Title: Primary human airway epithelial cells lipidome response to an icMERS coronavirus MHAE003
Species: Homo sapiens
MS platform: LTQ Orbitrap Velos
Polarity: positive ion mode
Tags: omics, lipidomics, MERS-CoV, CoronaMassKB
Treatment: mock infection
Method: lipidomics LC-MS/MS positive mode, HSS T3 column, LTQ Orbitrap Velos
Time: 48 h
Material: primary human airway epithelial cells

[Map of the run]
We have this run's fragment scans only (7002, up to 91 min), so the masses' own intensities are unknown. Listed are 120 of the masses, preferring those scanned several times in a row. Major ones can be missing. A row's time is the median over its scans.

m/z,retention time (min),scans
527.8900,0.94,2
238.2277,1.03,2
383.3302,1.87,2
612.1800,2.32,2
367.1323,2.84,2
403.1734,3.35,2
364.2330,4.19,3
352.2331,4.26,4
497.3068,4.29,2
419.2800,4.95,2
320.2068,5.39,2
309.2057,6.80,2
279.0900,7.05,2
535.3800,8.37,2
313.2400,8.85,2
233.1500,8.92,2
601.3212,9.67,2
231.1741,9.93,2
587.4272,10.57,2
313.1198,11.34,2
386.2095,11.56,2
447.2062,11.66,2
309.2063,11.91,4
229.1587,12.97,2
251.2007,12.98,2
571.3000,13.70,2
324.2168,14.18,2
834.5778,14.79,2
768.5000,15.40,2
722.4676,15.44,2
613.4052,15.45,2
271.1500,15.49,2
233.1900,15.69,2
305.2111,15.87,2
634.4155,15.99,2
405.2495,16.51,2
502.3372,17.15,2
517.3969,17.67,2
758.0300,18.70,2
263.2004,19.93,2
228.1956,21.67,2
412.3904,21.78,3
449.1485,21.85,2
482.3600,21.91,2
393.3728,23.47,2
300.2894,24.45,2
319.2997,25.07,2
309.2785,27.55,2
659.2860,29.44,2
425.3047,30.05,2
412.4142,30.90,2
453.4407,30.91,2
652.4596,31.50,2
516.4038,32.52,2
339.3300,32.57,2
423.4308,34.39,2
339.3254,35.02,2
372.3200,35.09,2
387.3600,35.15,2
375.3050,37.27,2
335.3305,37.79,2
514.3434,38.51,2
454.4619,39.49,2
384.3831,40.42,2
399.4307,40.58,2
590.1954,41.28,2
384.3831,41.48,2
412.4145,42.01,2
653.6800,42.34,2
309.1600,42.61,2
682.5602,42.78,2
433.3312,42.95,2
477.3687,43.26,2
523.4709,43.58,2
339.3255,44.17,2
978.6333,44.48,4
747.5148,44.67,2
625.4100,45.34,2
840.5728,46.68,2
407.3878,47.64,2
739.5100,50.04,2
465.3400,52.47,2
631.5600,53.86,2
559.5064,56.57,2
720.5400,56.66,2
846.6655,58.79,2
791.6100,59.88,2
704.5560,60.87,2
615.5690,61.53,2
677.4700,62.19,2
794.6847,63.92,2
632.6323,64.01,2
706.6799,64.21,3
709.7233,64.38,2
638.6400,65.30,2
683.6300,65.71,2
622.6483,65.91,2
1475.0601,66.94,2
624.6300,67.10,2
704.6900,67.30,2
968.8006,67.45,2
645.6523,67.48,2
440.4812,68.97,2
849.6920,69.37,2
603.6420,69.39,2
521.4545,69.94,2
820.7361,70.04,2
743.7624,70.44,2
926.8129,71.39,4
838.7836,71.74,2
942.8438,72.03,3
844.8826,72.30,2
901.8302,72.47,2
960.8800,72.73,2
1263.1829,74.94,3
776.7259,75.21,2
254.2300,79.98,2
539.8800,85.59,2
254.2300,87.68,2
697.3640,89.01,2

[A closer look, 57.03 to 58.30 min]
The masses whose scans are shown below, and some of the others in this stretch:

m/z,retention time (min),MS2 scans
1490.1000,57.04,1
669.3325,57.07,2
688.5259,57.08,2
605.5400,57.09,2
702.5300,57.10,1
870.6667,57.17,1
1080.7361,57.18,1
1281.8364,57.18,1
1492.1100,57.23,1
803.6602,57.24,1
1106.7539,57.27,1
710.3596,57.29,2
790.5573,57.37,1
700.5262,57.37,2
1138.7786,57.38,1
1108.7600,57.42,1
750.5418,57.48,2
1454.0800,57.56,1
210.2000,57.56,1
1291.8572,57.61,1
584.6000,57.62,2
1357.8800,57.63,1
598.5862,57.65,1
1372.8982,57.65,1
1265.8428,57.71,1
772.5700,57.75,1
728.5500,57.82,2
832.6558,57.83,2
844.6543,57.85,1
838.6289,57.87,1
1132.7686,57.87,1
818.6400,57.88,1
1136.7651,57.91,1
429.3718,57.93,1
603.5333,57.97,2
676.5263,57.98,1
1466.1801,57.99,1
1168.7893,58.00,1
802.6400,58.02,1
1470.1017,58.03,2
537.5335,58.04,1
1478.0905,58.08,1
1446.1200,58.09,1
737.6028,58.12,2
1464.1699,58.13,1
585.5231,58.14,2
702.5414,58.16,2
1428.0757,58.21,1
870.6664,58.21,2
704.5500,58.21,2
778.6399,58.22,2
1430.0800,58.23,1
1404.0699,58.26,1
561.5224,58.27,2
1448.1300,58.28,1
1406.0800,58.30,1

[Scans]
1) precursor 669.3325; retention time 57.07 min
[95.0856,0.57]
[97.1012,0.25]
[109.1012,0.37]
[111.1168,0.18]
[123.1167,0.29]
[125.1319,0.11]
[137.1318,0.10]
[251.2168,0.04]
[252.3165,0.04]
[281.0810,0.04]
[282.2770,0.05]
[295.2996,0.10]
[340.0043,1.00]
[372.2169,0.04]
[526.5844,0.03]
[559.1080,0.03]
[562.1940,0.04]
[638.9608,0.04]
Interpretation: By mass alone: 137.1318 C10H17+, 125.1319 C9H17+, 123.1167 C9H15+, 111.1168 C8H15+, 109.1012 C8H13+, 97.1012 C7H13+, 95.0856 C7H11+.

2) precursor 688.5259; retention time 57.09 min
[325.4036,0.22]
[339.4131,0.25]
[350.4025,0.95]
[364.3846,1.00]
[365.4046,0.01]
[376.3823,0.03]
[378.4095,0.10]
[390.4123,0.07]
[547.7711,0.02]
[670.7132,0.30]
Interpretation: Ion formula C38H75NO7P+; adduct and structure open. A better scan would help confirm this. Much of the strong signal is not assigned to this ion.

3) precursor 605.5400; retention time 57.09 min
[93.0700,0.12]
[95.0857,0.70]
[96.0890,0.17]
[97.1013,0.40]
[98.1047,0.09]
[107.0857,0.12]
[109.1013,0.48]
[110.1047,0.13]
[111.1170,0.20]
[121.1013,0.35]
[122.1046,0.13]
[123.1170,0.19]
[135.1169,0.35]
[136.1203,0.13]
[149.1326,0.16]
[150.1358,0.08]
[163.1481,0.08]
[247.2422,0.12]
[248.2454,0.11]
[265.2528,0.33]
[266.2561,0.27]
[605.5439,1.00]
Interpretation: By mass alone: 163.1481 C12H19+, 149.1326 C11H17+, 135.1169 C10H15+, 123.1170 C9H15+, 121.1013 C9H13+, 111.1170 C8H15+, 109.1013 C8H13+, 107.0857 C8H11+, 97.1013 C7H13+, 95.0857 C7H11+, 93.0700 C7H9+. Formula candidates: C39H74O2P+ 0.52; C41H69N2O+ 0.48. The first would be C39H73O2P as [M+H]+.

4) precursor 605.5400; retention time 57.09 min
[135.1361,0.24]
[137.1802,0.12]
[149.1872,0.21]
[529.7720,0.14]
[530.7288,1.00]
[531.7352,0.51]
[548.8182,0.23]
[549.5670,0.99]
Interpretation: Best ion formula, uncertain: C39H71O4+. The selected precursor is its M+2 isotope peak.

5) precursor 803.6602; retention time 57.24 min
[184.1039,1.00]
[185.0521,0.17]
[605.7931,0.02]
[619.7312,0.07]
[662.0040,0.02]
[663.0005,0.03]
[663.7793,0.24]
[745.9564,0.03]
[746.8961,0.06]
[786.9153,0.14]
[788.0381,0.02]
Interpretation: Best ion formula, uncertain: C45H92N2O7P+. A better scan would help confirm this. Much of the strong signal is not assigned to this ion.

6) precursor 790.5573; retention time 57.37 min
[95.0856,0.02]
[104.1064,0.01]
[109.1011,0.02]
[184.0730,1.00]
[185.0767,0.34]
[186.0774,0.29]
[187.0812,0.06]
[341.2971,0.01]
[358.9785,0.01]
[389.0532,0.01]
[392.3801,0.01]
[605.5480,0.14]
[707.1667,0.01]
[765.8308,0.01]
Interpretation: Likely formula C42H80NO10P ([M+H]+, ion C42H81NO10P+). Likely class: Glycerophospholipids.
Fragment ions: m/z 605.5480 C39H73O4+ (C3H8NO6P lost) | m/z 184.0730 C5H15NO4P+

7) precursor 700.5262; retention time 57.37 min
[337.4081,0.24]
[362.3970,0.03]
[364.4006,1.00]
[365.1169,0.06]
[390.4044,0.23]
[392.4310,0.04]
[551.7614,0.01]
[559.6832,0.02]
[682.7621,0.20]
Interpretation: Best ion formula, uncertain: C39H75NO7P+. Much of the strong signal is not assigned to this ion.

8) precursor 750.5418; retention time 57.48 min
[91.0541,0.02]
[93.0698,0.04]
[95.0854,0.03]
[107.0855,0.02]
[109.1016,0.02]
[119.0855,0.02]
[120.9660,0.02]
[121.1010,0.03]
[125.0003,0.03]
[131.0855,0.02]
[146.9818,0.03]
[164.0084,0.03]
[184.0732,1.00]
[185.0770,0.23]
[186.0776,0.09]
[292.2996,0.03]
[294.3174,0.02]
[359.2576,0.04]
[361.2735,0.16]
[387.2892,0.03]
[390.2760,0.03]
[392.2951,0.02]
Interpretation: Best ion formula, uncertain: C43H77NO7P+. Likely class: Glycerophospholipids.
Fragment ions: m/z 361.2735 C23H37O3+ | m/z 359.2576 C23H35O3+ | m/z 184.0732 C5H15NO4P+

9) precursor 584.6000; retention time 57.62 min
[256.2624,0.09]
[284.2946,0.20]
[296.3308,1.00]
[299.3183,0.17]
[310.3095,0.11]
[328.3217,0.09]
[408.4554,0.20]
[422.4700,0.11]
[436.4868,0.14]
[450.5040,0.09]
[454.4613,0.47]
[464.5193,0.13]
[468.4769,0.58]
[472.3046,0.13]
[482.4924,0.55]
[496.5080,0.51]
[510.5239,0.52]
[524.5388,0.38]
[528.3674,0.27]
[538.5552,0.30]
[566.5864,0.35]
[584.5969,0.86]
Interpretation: Best ion formula, uncertain: C37H78NO3+.
Fragment ions: m/z 584.5969 C37H78NO3+ precursor | m/z 566.5864 C37H76NO2+ (H2O lost) | m/z 538.5552 C35H72NO2+ (C2H6O lost) | m/z 524.5388 C34H70NO2+ (C3H8O lost) | m/z 510.5239 C33H68NO2+ (C4H10O lost) | m/z 496.5080 C32H66NO2+ (C5H12O lost) | m/z 482.4924 C31H64NO2+ (C6H14O lost) | m/z 468.4769 C30H62NO2+ (C7H16O lost) | m/z 464.5193 C32H66N+ (C5H12O3 lost) | m/z 454.4613 C29H60NO2+ (C8H18O lost) | m/z 450.5040 C31H64N+ (C6H14O3 lost) | m/z 436.4868 C30H62N+ (C7H16O3 lost) | m/z 422.4700 C29H60N+ (C8H18O3 lost) | m/z 408.4554 C28H58N+ (C9H20O3 lost) | m/z 328.3217 C20H42NO2+ | m/z 310.3095 C20H40NO+ | m/z 296.3308 C20H42N+ | m/z 284.2946 C18H38NO+ | m/z 256.2624 C16H34NO+

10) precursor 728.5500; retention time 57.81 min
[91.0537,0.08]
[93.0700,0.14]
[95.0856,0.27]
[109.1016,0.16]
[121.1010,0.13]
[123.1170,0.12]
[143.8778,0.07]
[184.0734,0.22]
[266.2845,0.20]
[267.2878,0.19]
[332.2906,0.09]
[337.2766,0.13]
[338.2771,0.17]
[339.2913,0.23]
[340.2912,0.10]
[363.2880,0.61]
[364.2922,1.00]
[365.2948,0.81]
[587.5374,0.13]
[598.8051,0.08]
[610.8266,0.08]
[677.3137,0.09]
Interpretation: By mass alone: 123.1170 C9H15+, 121.1010 C9H13+, 109.1016 C8H13+, 95.0856 C7H11+, 93.0700 C7H9+, 91.0537 C7H7+.

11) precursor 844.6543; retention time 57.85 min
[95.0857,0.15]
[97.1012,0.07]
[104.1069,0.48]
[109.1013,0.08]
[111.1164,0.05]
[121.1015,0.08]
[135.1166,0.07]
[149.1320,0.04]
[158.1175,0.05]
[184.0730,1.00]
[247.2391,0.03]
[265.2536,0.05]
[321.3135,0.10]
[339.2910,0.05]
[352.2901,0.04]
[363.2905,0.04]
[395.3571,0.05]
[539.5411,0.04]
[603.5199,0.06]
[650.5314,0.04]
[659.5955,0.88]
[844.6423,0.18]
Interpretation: By mass alone: 135.1166 C10H15+, 121.1015 C9H13+, 109.1013 C8H13+, 104.1069 C5H14NO+, 97.1012 C7H13+, 95.0857 C7H11+. Possible markers: 104.1069 (choline).

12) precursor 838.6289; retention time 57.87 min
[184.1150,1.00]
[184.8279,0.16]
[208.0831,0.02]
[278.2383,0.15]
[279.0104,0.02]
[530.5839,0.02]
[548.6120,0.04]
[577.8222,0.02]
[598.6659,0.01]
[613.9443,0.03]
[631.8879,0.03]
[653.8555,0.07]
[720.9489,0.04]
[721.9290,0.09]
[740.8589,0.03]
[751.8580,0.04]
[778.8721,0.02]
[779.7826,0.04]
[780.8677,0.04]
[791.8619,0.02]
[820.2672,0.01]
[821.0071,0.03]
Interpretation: Best ion formula, uncertain: C48H89NO8P+. Much of the strong signal is not assigned to this ion.

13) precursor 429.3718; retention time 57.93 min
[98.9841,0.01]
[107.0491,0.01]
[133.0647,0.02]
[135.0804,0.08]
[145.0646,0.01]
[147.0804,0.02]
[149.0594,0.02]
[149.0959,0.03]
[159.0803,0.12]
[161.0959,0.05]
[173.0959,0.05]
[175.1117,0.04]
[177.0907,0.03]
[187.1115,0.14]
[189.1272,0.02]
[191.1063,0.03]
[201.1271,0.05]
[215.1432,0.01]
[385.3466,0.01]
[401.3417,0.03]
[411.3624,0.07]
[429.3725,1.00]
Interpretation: Best ion formula, uncertain: C29H49O2+.
Fragment ions: m/z 429.3725 C29H49O2+ precursor | m/z 411.3624 C29H47O+ (H2O lost) | m/z 401.3417 C27H45O2+ (C2H4 lost) | m/z 385.3466 C27H45O+ (C2H4O lost) | m/z 215.1432 C15H19O+ | m/z 201.1271 C14H17O+ | m/z 191.1063 C12H15O2+ | m/z 189.1272 C13H17O+ | m/z 187.1115 C13H15O+ | m/z 177.0907 C11H13O2+ | m/z 175.1117 C12H15O+ | m/z 173.0959 C12H13O+ | m/z 161.0959 C11H13O+ | m/z 159.0803 C11H11O+ | m/z 149.0959 C10H13O+ | m/z 149.0594 C9H9O2+ | m/z 147.0804 C10H11O+ | m/z 145.0646 C10H9O+ | m/z 135.0804 C9H11O+ | m/z 133.0647 C9H9O+ | m/z 107.0491 C7H7O+

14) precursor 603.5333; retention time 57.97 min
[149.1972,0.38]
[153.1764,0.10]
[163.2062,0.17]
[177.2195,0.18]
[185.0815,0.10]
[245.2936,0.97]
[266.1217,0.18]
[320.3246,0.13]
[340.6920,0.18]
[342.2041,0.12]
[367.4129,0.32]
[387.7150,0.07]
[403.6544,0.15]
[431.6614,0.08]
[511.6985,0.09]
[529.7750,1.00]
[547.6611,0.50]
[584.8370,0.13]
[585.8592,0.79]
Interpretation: Ion formula C39H71O4+; adduct and structure open. A better scan would help confirm this.

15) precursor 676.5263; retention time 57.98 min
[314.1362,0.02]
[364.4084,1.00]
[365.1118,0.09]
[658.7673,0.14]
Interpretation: Best ion formula, uncertain: C37H75NO7P+.

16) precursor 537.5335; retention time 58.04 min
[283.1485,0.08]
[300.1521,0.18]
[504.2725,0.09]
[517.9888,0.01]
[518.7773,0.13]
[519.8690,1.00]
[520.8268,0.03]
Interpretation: Ion formula C34H69N2O2+; adduct and structure open. A better scan would help confirm this. Much of the strong signal is not assigned to this ion.

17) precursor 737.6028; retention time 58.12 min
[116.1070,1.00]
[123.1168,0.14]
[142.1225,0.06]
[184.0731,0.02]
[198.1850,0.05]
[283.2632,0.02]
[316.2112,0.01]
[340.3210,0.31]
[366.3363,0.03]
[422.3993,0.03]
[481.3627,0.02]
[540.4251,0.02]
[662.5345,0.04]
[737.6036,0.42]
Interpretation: By mass alone: 123.1168 C9H15+. Formula candidates: C43H81N2O7+ 0.34.

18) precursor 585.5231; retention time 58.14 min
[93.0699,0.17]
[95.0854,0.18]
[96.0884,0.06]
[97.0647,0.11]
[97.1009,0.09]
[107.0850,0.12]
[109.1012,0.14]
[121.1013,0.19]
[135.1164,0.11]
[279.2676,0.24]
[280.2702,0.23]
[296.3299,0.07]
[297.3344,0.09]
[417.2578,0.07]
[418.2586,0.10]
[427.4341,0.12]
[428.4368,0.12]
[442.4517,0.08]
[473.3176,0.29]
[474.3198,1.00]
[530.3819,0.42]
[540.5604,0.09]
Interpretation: By mass alone: 135.1164 C10H15+, 121.1013 C9H13+, 109.1012 C8H13+, 107.0850 C8H11+, 97.1009 C7H13+, 95.0854 C7H11+, 93.0699 C7H9+.

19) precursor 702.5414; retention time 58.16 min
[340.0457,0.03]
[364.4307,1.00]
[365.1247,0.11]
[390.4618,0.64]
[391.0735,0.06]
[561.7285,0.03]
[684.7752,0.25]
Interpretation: Best ion formula, uncertain: C39H77NO7P+. Much of the strong signal is not assigned to this ion.

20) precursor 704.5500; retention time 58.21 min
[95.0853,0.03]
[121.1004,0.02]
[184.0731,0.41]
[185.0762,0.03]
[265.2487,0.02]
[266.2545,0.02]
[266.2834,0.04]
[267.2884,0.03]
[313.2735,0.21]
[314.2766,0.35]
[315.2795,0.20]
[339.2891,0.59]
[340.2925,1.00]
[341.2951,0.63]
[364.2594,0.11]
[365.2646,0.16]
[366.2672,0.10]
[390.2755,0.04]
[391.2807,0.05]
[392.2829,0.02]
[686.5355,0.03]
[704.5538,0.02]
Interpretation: Best ion formula, uncertain: C39H77NO7P+. The selected precursor is its M+2 isotope peak.

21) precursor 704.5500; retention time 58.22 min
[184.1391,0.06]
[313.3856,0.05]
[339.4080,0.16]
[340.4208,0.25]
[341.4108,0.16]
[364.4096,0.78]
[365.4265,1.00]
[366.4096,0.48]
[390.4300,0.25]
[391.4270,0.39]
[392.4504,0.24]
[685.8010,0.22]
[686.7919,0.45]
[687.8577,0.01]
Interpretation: Best ion formula, uncertain: C39H77NO7P+. The selected precursor is its M+2 isotope peak.

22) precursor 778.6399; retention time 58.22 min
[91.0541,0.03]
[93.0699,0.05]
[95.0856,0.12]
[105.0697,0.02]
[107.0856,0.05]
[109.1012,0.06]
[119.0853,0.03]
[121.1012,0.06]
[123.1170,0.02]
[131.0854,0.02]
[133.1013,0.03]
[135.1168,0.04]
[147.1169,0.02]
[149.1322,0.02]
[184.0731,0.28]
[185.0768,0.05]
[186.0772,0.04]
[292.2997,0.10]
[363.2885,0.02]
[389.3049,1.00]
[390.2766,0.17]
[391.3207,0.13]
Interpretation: By mass alone: 121.1012 C9H13+, 109.1012 C8H13+, 107.0856 C8H11+, 95.0856 C7H11+, 93.0699 C7H9+.

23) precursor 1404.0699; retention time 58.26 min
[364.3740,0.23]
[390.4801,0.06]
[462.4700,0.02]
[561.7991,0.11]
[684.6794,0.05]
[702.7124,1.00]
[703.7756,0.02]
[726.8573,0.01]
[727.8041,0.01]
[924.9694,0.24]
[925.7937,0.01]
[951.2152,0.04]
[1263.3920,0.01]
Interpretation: Best ion formula, uncertain: C78H153N2O14P2+. This ion alone may not settle the call. Much of the strong signal is not assigned to this ion.

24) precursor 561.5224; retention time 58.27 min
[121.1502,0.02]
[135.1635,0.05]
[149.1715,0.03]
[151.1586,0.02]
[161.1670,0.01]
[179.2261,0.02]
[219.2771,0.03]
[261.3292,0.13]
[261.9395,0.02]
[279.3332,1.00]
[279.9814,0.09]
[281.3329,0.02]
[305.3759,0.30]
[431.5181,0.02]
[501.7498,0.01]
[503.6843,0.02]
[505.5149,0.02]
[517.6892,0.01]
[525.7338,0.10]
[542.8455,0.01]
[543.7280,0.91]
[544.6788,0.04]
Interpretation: Best ion formula, uncertain: C37H69O3+. A better scan would help confirm this. Much of the strong signal is not assigned to this ion.

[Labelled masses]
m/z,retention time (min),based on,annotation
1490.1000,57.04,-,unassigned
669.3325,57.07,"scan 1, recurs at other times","unassigned (perhaps background, or a peak's tail)"
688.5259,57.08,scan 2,probably C38H75NO7P+ (the spectrum may be mixed)
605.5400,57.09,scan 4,perhaps an isotope peak of C39H71O4+
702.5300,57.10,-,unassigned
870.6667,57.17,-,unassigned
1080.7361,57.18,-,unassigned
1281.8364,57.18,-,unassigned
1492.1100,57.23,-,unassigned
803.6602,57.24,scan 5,tentatively C45H92N2O7P+ (the spectrum may be mixed)
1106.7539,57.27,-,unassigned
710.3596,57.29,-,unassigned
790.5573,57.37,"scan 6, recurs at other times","probably C42H80NO10P [M+H]+ (perhaps background, or a peak's tail)"
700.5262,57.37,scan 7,tentatively C39H75NO7P+ (the spectrum may be mixed)
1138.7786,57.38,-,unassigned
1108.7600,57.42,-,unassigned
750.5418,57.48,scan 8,tentatively C43H77NO7P+
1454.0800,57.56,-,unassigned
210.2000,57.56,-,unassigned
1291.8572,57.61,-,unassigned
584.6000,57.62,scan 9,tentatively C37H78NO3+
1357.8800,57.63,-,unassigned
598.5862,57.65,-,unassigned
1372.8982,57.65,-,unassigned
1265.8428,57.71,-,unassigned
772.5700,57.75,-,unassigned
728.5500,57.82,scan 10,unassigned
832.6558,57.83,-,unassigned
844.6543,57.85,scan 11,unassigned
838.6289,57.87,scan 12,tentatively C48H89NO8P+ (the spectrum may be mixed)
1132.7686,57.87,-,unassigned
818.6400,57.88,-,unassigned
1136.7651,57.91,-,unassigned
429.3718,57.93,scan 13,tentatively C29H49O2+
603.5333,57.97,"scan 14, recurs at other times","probably C39H71O4+ (perhaps background, or a peak's tail)"
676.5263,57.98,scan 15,tentatively C37H75NO7P+
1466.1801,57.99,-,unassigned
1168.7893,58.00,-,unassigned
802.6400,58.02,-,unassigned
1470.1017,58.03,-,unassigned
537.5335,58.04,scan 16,probably C34H69N2O2+ (the spectrum may be mixed)
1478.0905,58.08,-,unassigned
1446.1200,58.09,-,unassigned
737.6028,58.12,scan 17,unassigned
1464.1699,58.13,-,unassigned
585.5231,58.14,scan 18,unassigned
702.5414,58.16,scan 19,tentatively C39H77NO7P+ (the spectrum may be mixed)
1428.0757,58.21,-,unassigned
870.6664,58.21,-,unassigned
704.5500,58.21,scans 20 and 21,perhaps an isotope peak of C39H77NO7P+
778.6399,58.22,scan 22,unassigned
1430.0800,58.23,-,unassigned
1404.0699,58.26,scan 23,tentatively C78H153N2O14P2+ (the spectrum may be mixed)
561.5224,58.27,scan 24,tentatively C37H69O3+ (the spectrum may be mixed)
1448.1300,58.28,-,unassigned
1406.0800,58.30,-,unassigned